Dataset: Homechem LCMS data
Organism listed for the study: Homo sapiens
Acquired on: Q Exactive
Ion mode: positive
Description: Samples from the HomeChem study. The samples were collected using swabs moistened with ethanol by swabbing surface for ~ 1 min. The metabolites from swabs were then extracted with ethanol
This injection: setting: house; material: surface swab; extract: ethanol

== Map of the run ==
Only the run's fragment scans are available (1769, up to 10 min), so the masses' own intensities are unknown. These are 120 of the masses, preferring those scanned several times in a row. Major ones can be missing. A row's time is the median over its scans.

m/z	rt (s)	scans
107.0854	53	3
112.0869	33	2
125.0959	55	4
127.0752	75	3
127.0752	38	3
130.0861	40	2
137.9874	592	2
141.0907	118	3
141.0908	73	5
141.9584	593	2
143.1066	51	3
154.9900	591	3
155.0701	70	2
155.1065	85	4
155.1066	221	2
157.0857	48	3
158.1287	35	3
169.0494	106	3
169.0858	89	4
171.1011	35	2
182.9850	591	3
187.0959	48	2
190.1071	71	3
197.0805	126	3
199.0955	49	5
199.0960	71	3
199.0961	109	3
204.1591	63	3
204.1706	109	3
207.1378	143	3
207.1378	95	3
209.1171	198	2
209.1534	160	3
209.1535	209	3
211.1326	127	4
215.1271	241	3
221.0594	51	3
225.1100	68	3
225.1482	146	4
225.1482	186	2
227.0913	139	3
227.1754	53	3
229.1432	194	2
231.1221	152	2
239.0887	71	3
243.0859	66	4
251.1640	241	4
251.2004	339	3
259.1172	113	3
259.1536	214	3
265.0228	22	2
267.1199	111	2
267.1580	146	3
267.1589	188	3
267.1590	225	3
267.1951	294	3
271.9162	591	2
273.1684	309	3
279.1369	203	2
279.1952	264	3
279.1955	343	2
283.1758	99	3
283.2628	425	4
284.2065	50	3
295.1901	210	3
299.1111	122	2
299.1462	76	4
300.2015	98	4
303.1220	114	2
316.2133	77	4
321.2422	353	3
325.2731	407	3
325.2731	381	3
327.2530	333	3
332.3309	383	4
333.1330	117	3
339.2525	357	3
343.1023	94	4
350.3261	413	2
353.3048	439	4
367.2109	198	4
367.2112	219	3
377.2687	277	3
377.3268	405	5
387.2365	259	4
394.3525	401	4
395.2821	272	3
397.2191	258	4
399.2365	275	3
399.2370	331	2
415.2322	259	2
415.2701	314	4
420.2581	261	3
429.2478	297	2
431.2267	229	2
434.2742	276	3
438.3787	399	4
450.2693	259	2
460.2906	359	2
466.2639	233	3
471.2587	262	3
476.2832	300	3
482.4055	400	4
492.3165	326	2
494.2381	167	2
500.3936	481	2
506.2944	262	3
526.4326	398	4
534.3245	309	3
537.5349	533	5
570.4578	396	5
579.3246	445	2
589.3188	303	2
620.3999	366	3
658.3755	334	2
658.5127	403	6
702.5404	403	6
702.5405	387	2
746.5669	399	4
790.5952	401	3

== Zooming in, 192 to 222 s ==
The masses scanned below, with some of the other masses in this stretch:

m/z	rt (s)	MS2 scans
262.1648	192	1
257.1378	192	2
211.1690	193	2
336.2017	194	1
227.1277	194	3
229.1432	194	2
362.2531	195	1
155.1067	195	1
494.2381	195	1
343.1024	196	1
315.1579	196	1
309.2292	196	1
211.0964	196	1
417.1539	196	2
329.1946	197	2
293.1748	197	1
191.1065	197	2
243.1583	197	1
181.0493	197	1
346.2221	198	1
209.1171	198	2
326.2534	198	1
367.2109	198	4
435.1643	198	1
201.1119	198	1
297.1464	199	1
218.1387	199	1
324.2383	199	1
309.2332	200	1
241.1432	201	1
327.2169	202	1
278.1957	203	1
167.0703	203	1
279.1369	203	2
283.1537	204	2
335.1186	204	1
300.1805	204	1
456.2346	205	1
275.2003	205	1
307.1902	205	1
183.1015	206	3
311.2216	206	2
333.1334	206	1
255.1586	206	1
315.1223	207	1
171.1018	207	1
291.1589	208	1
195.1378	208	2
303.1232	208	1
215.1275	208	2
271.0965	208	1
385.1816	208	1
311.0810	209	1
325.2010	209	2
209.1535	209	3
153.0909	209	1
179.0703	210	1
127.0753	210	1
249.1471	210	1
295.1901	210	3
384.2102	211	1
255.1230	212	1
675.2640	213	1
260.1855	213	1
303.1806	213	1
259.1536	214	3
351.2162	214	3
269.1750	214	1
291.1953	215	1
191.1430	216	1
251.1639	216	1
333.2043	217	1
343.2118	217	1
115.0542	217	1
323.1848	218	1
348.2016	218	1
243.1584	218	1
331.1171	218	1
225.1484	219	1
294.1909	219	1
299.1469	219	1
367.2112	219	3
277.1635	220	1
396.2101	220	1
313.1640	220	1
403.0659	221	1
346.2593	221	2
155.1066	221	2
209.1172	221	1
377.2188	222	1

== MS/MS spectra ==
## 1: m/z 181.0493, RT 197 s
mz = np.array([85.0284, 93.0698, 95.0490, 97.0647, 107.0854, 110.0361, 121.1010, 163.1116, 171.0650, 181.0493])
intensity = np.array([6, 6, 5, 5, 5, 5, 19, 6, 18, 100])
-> Ion formula C9H9O4+; adduct and structure open.

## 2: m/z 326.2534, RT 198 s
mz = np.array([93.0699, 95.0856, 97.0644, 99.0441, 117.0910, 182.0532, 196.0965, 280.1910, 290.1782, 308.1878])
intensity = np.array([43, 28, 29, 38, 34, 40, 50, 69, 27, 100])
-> Ion formula probably C15H36NO6+. This ion alone may not settle the call.

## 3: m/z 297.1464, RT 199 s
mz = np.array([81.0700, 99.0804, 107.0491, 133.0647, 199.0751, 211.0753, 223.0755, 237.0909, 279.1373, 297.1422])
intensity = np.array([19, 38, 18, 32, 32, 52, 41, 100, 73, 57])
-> Formula candidates: C19H21O3+, score 0.87. If C19H21O3+: assigned product ions: 279.1373 C19H19O2+, 237.0909 C16H13O2+, 223.0755 C15H11O2+, 211.0753 C14H11O2+, 199.0751 C13H11O2+, 133.0647 C9H9O+, 107.0491 C7H7O+, 99.0804 C6H11O+, 81.0700 C6H9+.

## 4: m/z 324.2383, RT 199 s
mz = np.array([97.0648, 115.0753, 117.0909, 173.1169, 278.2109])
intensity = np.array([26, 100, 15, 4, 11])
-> Ion C15H34NO6+, likely [M+NH4]+ of C15H30O6; structure open. Confidence 0.96.
Peak formulas, by exact mass: 97.0648 C6H9O+; 115.0753 C6H11O2+; 117.0909 C6H13O2+

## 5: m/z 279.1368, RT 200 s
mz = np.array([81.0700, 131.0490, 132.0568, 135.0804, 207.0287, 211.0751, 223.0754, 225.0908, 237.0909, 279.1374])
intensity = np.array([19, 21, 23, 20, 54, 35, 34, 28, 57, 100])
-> Ion C19H19O2+, likely [M+H]+ of C19H18O2; structure open. Confidence 0.76.
Peak formulas, by exact mass: 81.0700 C6H9+; 131.0490 C9H7O+; 132.0568 C9H8O+•; 211.0751 C14H11O2+ loss of C5H8; 223.0754 C15H11O2+ loss of C4H8; 225.0908 C15H13O2+ loss of C4H6; 237.0909 C16H13O2+ loss of C3H6; 279.1374 C19H19O2+ precursor
Chance of each structure: 25% Oc1ccc2cc1Oc1ccc(cc1)CCC=CC=CC2 as [M+H]+; 4% Oc1ccc2cc1Oc1ccc(cc1)CCC=CC(O)CC2 as [M+H-H2O]+; 71% not listed

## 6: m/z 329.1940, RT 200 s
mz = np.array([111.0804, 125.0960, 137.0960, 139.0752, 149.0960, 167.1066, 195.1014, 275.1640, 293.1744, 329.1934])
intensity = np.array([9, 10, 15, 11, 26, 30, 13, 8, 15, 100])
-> Elutes with scan 4, and the two masses fit one molecule, C15H30O6, as [M+NH4]+ there and [M+Na]+ here. From this scan alone: Ion C17H29O6+, likely [M+H]+ of C17H28O6; structure open. Confidence 0.82.
Peak formulas, by exact mass: 111.0804 C7H11O+; 137.0960 C9H13O+; 139.0752 C8H11O2+; 149.0960 C10H13O+; 167.1066 C10H15O2+; 195.1014 C11H15O3+; 275.1640 C17H23O3+ loss of 3 H2O; 293.1744 C17H25O4+ loss of 2 H2O; 329.1934 C17H29O6+ precursor

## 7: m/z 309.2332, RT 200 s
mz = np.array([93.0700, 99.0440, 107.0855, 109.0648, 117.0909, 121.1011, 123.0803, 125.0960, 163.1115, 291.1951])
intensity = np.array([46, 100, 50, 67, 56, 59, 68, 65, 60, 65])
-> By mass alone: 109.0648 C7H9O+, 107.0855 C8H11+, 93.0700 C7H9+.

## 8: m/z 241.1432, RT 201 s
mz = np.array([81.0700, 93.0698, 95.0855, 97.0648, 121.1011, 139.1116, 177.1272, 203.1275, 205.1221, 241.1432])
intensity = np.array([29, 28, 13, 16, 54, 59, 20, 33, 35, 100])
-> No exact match. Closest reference: Sebacic acid, O=C(O)CCCCCCCCC(=O)O ([M+H-H2O]+ 185.1172), shifted by +56.0262 (+C3H4O). That gives C13H21O4+. The scaffold is a hypothesis.
Peak formulas, by exact mass: 81.0700 C6H9+; 93.0698 C7H9+; 95.0855 C7H11+; 97.0648 C6H9O+; 139.1116 C9H15O+; 177.1272 C12H17O+ loss of CH2O2 + H2O; 205.1221 C13H17O2+ loss of 2 H2O; 241.1432 C13H21O4+ precursor

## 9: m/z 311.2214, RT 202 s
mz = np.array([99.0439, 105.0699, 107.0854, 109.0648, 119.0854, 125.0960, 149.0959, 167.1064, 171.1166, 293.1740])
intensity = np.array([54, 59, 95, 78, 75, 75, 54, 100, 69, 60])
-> Ion formula C18H31O4+; adduct and structure open. Confidence 1.00.
Peak formulas, by exact mass: 99.0439 C5H7O2+; 105.0699 C8H9+; 107.0854 C8H11+; 109.0648 C7H9O+; 119.0854 C9H11+; 149.0959 C10H13O+; 167.1064 C10H15O2+; 171.1166 C13H15+

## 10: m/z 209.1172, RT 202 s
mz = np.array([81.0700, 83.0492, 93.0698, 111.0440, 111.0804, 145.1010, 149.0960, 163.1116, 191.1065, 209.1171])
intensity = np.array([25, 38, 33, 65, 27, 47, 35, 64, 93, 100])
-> Ion formula C12H17O3+; adduct and structure open. Confidence 1.00.
Peak formulas, by exact mass: 81.0700 C6H9+; 83.0492 C5H7O+; 93.0698 C7H9+; 111.0440 C6H7O2+ loss of C6H10O; 111.0804 C7H11O+ loss of C5H6O2; 145.1010 C11H13+ loss of CH2O2 + H2O; 149.0960 C10H13O+ loss of C2H4O2; 163.1116 C11H15O+ loss of CH2O2; 191.1065 C12H15O2+ loss of H2O; 209.1171 C12H17O3+ precursor

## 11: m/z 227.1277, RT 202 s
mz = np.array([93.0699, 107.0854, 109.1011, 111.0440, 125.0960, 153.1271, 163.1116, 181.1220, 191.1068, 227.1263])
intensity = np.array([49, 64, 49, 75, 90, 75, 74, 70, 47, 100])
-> Ion formula C12H19O4+; adduct and structure open. Confidence 1.00.
Peak formulas, by exact mass: 93.0699 C7H9+; 107.0854 C8H11+; 109.1011 C8H13+; 111.0440 C6H7O2+; 153.1271 C10H17O+ loss of C2H2O3; 163.1116 C11H15O+ loss of CH2O2 + H2O; 181.1220 C11H17O2+ loss of CH2O2; 191.1068 C12H15O2+ loss of 2 H2O; 227.1263 C12H19O4+ precursor

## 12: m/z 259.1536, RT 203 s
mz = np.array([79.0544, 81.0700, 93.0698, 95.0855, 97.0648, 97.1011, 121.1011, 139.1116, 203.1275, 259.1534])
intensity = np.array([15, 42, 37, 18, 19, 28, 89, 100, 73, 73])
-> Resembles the [M+H]+ spectrum of 10-Methoxy-10-oxodecanoic acid (COC(=O)CCCCCCCCC(=O)O, m/z 217.1434); the precursor differs by +C2H2O. That gives C13H22O5 ([M+H]+). The link is tentative.
Peak formulas, by exact mass: 79.0544 C6H7+; 81.0700 C6H9+; 93.0698 C7H9+; 95.0855 C7H11+; 97.0648 C6H9O+; 97.1011 C7H13+; 139.1116 C9H15O+; 203.1275 C10H19O4+ loss of C3H4O; 259.1534 C13H23O5+ precursor

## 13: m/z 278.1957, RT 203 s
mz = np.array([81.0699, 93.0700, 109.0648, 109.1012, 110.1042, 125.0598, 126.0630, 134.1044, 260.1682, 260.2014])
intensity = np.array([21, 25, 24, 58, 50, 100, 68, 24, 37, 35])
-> Ion formula probably C13H28NO5+. This scan alone may not settle the call.

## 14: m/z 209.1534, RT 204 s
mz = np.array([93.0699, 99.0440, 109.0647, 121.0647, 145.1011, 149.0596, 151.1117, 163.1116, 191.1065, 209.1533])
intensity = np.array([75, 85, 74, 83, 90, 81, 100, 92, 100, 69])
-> Ion C13H21O2+, likely [M+H]+ of C13H20O2; structure open. Confidence 0.82.
Peak formulas, by exact mass: 93.0699 C7H9+; 99.0440 C5H7O2+; 109.0647 C7H9O+; 121.0647 C8H9O+ loss of C5H12O; 145.1011 C11H13+; 151.1117 C10H15O+ loss of C3H6O; 163.1116 C11H15O+ loss of C2H6O; 209.1533 C13H21O2+ precursor

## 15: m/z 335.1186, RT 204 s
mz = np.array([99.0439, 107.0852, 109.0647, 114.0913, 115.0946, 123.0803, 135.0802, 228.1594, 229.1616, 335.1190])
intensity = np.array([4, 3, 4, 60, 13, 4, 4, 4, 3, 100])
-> By mass alone: 107.0852 C8H11+.

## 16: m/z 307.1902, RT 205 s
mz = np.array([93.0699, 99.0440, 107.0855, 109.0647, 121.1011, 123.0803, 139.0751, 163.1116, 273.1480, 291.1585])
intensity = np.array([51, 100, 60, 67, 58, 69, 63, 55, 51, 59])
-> Ion formula probably C18H27O4+. Confidence 0.77.
Peak formulas, by exact mass: 93.0699 C7H9+; 99.0440 C5H7O2+; 107.0855 C8H11+; 109.0647 C7H9O+; 139.0751 C8H11O2+; 163.1116 C11H15O+; 273.1480 C17H21O3+; 291.1585 C17H23O4+ loss of CH4

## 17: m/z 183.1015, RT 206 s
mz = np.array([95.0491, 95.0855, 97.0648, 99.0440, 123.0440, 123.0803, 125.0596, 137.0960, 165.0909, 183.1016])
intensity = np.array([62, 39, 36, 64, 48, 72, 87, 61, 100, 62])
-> Ion formula C10H15O3+; adduct and structure open. Confidence 1.00.
Peak formulas, by exact mass: 95.0491 C6H7O+ loss of C4H8O2; 95.0855 C7H11+ loss of C3H4O3; 97.0648 C6H9O+ loss of C4H6O2; 99.0440 C5H7O2+ loss of C5H8O; 123.0440 C7H7O2+ loss of C3H8O; 125.0596 C7H9O2+ loss of C3H6O; 137.0960 C9H13O+ loss of CH2O2; 165.0909 C10H13O2+ loss of H2O; 183.1016 C10H15O3+ precursor

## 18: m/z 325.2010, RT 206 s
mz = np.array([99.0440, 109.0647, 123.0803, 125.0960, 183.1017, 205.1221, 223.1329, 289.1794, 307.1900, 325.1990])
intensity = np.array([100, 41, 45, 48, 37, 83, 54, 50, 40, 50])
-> Ion formula probably C18H29O5+. Confidence 0.88.
Peak formulas, by exact mass: 99.0440 C5H7O2+; 109.0647 C7H9O+; 183.1017 C10H15O3+; 205.1221 C13H17O2+; 223.1329 C13H19O3+; 289.1794 C18H25O3+ loss of 2 H2O; 307.1900 C18H27O4+ loss of H2O; 325.1990 C18H29O5+ precursor

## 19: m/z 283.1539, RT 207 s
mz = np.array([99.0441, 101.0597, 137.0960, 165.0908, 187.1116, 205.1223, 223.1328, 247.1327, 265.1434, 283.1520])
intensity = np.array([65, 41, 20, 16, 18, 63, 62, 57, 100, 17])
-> Ion formula C15H23O5+; adduct and structure open. Confidence 1.00.
Peak formulas, by exact mass: 99.0441 C5H7O2+; 101.0597 C5H9O2+; 137.0960 C9H13O+; 165.0908 C10H13O2+; 187.1116 C13H15O+; 205.1223 C13H17O2+ loss of C2H6O3; 223.1328 C13H19O3+ loss of C2H4O2; 247.1327 C15H19O3+ loss of 2 H2O; 265.1434 C15H21O4+ loss of H2O; 283.1520 C15H23O5+ precursor

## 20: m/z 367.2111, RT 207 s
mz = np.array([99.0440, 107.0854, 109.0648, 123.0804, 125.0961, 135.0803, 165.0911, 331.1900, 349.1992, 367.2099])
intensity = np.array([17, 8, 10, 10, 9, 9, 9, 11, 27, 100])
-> Ion formula C20H31O6+; adduct and structure open. Confidence 0.94.
Peak formulas, by exact mass: 99.0440 C5H7O2+; 107.0854 C8H11+; 109.0648 C7H9O+; 165.0911 C10H13O2+; 331.1900 C20H27O4+ loss of 2 H2O; 349.1992 C20H29O5+ loss of H2O; 367.2099 C20H31O6+ precursor

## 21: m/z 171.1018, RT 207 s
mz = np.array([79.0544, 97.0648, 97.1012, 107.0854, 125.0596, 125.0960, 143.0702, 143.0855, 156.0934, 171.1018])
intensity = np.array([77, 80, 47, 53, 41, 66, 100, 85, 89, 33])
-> Ion C9H15O3+, likely [M+H]+ of C9H14O3; structure open. Confidence 0.90.
Peak formulas, by exact mass: 79.0544 C6H7+ loss of C3H8O3; 97.0648 C6H9O+ loss of C3H6O2; 97.1012 C7H13+ loss of C2H2O3; 107.0854 C8H11+ loss of CH2O2 + H2O; 125.0596 C7H9O2+ loss of C2H6O; 143.0702 C7H11O3+ loss of C2H4; 171.1018 C9H15O3+ precursor

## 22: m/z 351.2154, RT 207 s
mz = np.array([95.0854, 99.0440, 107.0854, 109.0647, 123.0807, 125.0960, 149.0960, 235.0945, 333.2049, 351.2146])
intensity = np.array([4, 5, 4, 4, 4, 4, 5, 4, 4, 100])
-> Ion formula C20H31O5+; adduct and structure open. This scan alone may not settle the call. Confidence 0.94.
Peak formulas, by exact mass: 95.0854 C7H11+; 99.0440 C5H7O2+; 107.0854 C8H11+; 109.0647 C7H9O+; 149.0960 C10H13O+; 333.2049 C20H29O4+ loss of H2O; 351.2146 C20H31O5+ precursor

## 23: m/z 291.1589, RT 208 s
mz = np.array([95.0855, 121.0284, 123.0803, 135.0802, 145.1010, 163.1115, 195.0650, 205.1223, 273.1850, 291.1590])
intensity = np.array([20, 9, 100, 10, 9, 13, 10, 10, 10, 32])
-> Ion formula C17H23O4+; adduct and structure open. Confidence 0.99.
Peak formulas, by exact mass: 95.0855 C7H11+; 121.0284 C7H5O2+; 145.1010 C11H13+; 163.1115 C11H15O+; 195.0650 C10H11O4+ loss of C7H12; 205.1223 C13H17O2+ loss of C4H6O2; 291.1590 C17H23O4+ precursor

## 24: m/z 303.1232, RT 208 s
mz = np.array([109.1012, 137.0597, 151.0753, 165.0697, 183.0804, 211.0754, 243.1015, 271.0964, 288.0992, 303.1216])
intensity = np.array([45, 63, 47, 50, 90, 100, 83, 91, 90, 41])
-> [M+H]+ of C17H18O5; a weak lead is COc1ccc(C=Cc2cc(OC)c(O)c(OC)c2)cc1O or something close to it. Confidence 0.51.
Peak formulas, by exact mass: 109.1012 C8H13+; 137.0597 C8H9O2+; 151.0753 C9H11O2+; 165.0697 C13H9+; 183.0804 C13H11O+; 211.0754 C14H11O2+ loss of C3H8O3; 243.1015 C15H15O3+ loss of C2H4O2; 271.0964 C16H15O4+ loss of CH4O; 288.0992 C16H16O5+•; 303.1216 C17H19O5+ precursor

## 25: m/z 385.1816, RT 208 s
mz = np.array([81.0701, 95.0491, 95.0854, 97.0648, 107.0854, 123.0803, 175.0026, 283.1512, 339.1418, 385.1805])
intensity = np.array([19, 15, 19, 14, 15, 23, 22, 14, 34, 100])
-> By mass alone: 107.0854 C8H11+, 97.0648 C6H9O+, 95.0854 C7H11+, 81.0701 C6H9+.

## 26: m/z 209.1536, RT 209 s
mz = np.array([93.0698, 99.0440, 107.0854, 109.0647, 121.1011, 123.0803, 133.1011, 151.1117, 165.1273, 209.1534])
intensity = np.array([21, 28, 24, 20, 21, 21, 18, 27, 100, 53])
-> Ion formula C13H21O2+; adduct and structure open. Confidence 1.00.
Peak formulas, by exact mass: 93.0698 C7H9+; 99.0440 C5H7O2+; 107.0854 C8H11+; 109.0647 C7H9O+; 133.1011 C10H13+ loss of C3H8O2; 151.1117 C10H15O+ loss of C3H6O; 165.1273 C11H17O+ loss of C2H4O; 209.1534 C13H21O2+ precursor

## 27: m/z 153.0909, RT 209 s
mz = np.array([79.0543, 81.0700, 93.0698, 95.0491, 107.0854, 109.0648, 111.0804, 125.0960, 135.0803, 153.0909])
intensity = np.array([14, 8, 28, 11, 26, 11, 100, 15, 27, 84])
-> Ion formula C9H13O2+; adduct and structure open. Confidence 1.00.
Peak formulas, by exact mass: 79.0543 C6H7+ loss of C3H6O2; 81.0700 C6H9+ loss of C3H4O2; 93.0698 C7H9+ loss of C2H4O2; 95.0491 C6H7O+ loss of C3H6O; 107.0854 C8H11+ loss of CH2O2; 109.0648 C7H9O+ loss of C2H4O; 111.0804 C7H11O+ loss of C2H2O; 153.0909 C9H13O2+ precursor

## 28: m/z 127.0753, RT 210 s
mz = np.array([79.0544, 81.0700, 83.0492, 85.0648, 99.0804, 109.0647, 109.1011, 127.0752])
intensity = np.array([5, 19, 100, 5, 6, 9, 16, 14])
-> Ion formula C7H11O2+; adduct and structure open. Confidence 1.00.
Peak formulas, by exact mass: 79.0544 C6H7+ loss of CH4O2; 81.0700 C6H9+ loss of CH2O2; 83.0492 C5H7O+ loss of C2H4O; 85.0648 C5H9O+ loss of C2H2O; 99.0804 C6H11O+ loss of CO; 109.0647 C7H9O+ loss of H2O; 127.0752 C7H11O2+ precursor

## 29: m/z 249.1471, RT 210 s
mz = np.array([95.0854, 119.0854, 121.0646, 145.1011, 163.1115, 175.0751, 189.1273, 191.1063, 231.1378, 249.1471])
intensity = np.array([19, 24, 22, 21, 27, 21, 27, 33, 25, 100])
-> Ion formula C15H21O3+; adduct and structure open. This scan alone may not settle the call. Confidence 0.96.
Peak formulas, by exact mass: 95.0854 C7H11+; 119.0854 C9H11+; 121.0646 C8H9O+; 145.1011 C11H13+; 163.1115 C11H15O+ loss of C4H6O2; 175.0751 C11H11O2+ loss of C4H10O; 189.1273 C13H17O+ loss of C2H4O2; 191.1063 C12H15O2+ loss of C3H6O; 231.1378 C15H19O2+ loss of H2O; 249.1471 C15H21O3+ precursor

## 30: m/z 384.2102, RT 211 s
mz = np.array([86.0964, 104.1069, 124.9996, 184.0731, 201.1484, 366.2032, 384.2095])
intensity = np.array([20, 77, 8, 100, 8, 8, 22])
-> By mass alone: 104.1069 C5H14NO+, 86.0964 C5H12N+. Formula candidates: C18H30N3O6+, score 0.23.

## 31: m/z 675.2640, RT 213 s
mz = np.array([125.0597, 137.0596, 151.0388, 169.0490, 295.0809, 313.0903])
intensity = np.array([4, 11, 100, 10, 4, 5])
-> [M+H]+ of C34H42O14; a weak lead is COc1cc(CC(CO)C(CO)Cc2ccc(OC3OC(COC(=O)c4ccc(O)c(OC)c4)C(O)C(O)C3O)c(OC)c2)ccc1O or something close to it. Confidence 0.52.
Peak formulas, by exact mass: 137.0596 C8H9O2+; 151.0388 C8H7O3+; 169.0490 C8H9O4+; 295.0809 C14H15O7+; 313.0903 C14H17O8+
Chance of each structure for C34H42O14 [M+H]+: 41% COc1cc(CC(CO)C(CO)Cc2ccc(OC3OC(COC(=O)c4ccc(O)c(OC)c4)C(O)C(O)C3O)c(OC)c2)ccc1O; 59% not listed

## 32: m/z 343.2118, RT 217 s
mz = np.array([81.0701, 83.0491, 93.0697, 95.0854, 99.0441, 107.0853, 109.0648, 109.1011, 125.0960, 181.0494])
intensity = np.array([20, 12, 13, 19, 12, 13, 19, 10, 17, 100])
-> Ion formula probably C18H31O6+. Confidence 0.81.
Peak formulas, by exact mass: 81.0701 C6H9+; 83.0491 C5H7O+; 93.0697 C7H9+; 95.0854 C7H11+; 99.0441 C5H7O2+; 107.0853 C8H11+; 109.0648 C7H9O+; 109.1011 C8H13+; 181.0494 C9H9O4+

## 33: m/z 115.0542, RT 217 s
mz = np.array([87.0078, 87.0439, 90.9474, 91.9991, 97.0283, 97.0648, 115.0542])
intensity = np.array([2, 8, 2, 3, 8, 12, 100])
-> No confident match or formula.

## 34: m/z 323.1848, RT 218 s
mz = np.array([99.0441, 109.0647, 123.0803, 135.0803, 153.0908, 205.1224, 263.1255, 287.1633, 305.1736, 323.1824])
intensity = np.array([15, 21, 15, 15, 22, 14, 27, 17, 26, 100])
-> Neutral losses: H2O to 305.1736, 2 H2O to 287.1633. By mass alone: 99.0441 C5H7O2+.

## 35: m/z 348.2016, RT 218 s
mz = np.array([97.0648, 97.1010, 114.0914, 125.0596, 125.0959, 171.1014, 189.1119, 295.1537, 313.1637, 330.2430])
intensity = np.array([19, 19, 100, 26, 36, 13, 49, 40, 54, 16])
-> Ion formula C16H30NO7+; adduct and structure open. Confidence 0.99.
Peak formulas, by exact mass: 97.0648 C6H9O+; 97.1010 C7H13+; 125.0596 C7H9O2+; 171.1014 C9H15O3+; 189.1119 C9H17O4+; 295.1537 C16H23O5+ loss of 2 H2O + NH3; 313.1637 C16H25O6+ loss of H2O + NH3

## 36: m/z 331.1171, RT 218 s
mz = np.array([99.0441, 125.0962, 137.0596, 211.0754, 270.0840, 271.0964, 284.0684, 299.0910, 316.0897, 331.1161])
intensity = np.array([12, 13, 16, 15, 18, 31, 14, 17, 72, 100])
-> Ion C18H19O6+, likely [M+H]+ of C18H18O6; structure open. Confidence 0.78.
Peak formulas, by exact mass: 99.0441 C5H7O2+; 137.0596 C8H9O2+; 211.0754 C14H11O2+; 271.0964 C16H15O4+ loss of C2H4O2; 284.0684 C16H12O5+•; 299.0910 C17H15O5+ loss of CH4O; 331.1161 C18H19O6+ precursor

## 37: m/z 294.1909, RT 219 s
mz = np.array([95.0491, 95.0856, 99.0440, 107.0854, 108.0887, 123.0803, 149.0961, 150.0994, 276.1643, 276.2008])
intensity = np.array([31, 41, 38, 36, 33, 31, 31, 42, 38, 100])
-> Ion C13H28NO6+, likely [M+NH4]+ of C13H24O6; structure open. This scan alone may not settle the call. Confidence 0.73.
Peak formulas, by exact mass: 95.0491 C6H7O+; 95.0856 C7H11+; 99.0440 C5H7O2+; 107.0854 C8H11+; 149.0961 C10H13O+

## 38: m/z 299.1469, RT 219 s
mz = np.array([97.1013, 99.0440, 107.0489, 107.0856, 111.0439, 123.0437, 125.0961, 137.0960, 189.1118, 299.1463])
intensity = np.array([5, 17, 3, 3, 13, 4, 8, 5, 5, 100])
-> Appears at about the same time as scan 37, and together they fit one molecule, C13H24O6, as [M+NH4]+ there and [M+Na]+ here. Without that clue: By mass alone: 107.0856 C8H11+, 97.1013 C7H13+. Formula candidates: C15H23O6+, score 0.42. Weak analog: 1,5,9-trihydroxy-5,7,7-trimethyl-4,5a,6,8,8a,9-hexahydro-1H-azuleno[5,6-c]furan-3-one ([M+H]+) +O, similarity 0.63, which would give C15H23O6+.

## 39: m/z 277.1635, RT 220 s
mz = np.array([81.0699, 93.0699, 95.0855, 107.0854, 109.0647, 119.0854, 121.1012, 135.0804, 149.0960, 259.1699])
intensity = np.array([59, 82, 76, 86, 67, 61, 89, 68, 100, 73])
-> Ion formula probably C13H25O6+. This ion alone may not settle the call. Confidence 0.81.
Peak formulas, by exact mass: 81.0699 C6H9+; 93.0699 C7H9+; 95.0855 C7H11+; 107.0854 C8H11+; 109.0647 C7H9O+; 119.0854 C9H11+; 149.0960 C10H13O+

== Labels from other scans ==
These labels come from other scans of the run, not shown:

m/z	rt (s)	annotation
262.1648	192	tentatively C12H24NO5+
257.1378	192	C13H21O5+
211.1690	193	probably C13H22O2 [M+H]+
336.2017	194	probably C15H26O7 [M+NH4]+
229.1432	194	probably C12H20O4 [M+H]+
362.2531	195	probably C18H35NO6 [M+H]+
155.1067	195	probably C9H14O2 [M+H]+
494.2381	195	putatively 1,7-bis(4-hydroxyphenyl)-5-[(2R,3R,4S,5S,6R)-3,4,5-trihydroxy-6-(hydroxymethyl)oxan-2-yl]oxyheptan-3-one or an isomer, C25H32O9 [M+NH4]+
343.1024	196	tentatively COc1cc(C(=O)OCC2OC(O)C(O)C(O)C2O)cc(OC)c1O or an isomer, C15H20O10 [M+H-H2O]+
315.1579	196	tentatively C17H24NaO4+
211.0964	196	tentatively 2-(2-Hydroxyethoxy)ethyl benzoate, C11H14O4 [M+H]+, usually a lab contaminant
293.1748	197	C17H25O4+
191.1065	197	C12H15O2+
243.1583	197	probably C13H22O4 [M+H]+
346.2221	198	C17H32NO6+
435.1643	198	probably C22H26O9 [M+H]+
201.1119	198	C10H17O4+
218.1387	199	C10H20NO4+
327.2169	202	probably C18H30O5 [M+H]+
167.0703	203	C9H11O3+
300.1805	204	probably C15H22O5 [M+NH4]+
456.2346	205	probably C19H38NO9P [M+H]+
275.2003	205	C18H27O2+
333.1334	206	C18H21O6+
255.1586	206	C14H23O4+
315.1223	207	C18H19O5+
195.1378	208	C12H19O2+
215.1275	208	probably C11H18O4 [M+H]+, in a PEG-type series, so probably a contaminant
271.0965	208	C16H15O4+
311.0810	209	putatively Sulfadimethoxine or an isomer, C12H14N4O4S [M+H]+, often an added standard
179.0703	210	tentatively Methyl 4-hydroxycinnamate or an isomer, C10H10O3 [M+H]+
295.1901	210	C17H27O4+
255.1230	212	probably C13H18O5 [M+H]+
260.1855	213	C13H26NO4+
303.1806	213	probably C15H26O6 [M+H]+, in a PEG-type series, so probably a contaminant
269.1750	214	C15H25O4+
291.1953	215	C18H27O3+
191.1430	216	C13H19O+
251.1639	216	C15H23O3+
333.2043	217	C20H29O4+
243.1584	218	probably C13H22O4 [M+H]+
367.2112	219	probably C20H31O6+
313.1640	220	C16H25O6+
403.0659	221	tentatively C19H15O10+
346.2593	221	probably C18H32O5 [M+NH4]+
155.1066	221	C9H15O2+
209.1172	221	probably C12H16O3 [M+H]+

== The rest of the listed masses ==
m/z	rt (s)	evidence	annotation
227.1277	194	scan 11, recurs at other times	C12H19O4+ (perhaps background, or a peak's tail)
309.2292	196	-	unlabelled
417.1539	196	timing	probably [M+H-H2O]+ of the molecule that gives 435.1643 (C22H26O9)
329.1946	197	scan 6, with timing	probably C17H28O6 [M+H]+, though it may just be [M+Na]+ of the molecule that gives 324.2383 (C15H30O6)
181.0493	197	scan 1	probably C9H9O4+
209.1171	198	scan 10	C12H17O3+
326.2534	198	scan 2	tentatively C15H36NO6+
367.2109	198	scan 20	C20H31O6+
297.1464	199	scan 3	unlabelled
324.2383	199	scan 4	probably C15H30O6 [M+NH4]+
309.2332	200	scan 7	unlabelled
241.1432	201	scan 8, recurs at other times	C13H21O4+ (perhaps background, or a peak's tail)
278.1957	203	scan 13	tentatively C13H28NO5+
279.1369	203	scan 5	probably C19H18O2 [M+H]+
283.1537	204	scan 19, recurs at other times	C15H23O5+ (perhaps background, or a peak's tail)
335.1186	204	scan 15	unlabelled
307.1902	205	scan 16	tentatively C18H27O4+
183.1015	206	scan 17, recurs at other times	C10H15O3+ (perhaps background, or a peak's tail)
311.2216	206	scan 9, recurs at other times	C18H31O4+ (perhaps background, or a peak's tail)
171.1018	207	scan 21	probably C9H14O3 [M+H]+, in a PEG-type series, so probably a contaminant
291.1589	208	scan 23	C17H23O4+
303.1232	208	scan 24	tentatively COc1ccc(C=Cc2cc(OC)c(O)c(OC)c2)cc1O or an isomer, C17H18O5 [M+H]+
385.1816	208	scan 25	unlabelled
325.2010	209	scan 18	tentatively C18H29O5+
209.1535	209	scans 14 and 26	probably C13H20O2 [M+H]+
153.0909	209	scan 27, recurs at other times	C9H13O2+ (perhaps background, or a peak's tail)
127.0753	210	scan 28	C7H11O2+, in a PEG-type series, so probably a contaminant
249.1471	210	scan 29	probably C15H21O3+
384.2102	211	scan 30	unlabelled
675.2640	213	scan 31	tentatively COc1cc(CC(CO)C(CO)Cc2ccc(OC3OC(COC(=O)c4ccc(O)c(OC)c4)C(O)C(O)C3O)c(OC)c2)ccc1O or an isomer, C34H42O14 [M+H]+
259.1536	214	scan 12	probably C13H22O5 [M+H]+, in a PEG-type series, so probably a contaminant
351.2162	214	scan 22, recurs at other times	probably C20H31O5+ (perhaps background, or a peak's tail)
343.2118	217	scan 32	tentatively C18H31O6+
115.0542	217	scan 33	unlabelled
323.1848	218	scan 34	unlabelled
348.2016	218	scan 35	C16H30NO7+
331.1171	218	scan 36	probably C18H18O6 [M+H]+
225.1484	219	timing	probably [M+H-H2O]+ of the molecule that gives 243.1584 (C13H22O4)
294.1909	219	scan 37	probably C13H24O6 [M+NH4]+
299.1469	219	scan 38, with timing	probably [M+Na]+ of the molecule that gives 294.1909 (C13H24O6)
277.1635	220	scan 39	tentatively C13H25O6+
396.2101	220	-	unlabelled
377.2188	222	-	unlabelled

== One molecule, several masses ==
- At 198 s, 2 masses probably come from one molecule, C22H26O9: 435.1643 [M+H]+ and 417.1539 [M+H-H2O]+.
- At 218 s, 2 masses probably come from one molecule, C13H22O4: 243.1584 [M+H]+ and 225.1484 [M+H-H2O]+.
- At 219 s, 2 masses probably come from one molecule, C13H24O6: 294.1909 [M+NH4]+ and 299.1469 [M+Na]+.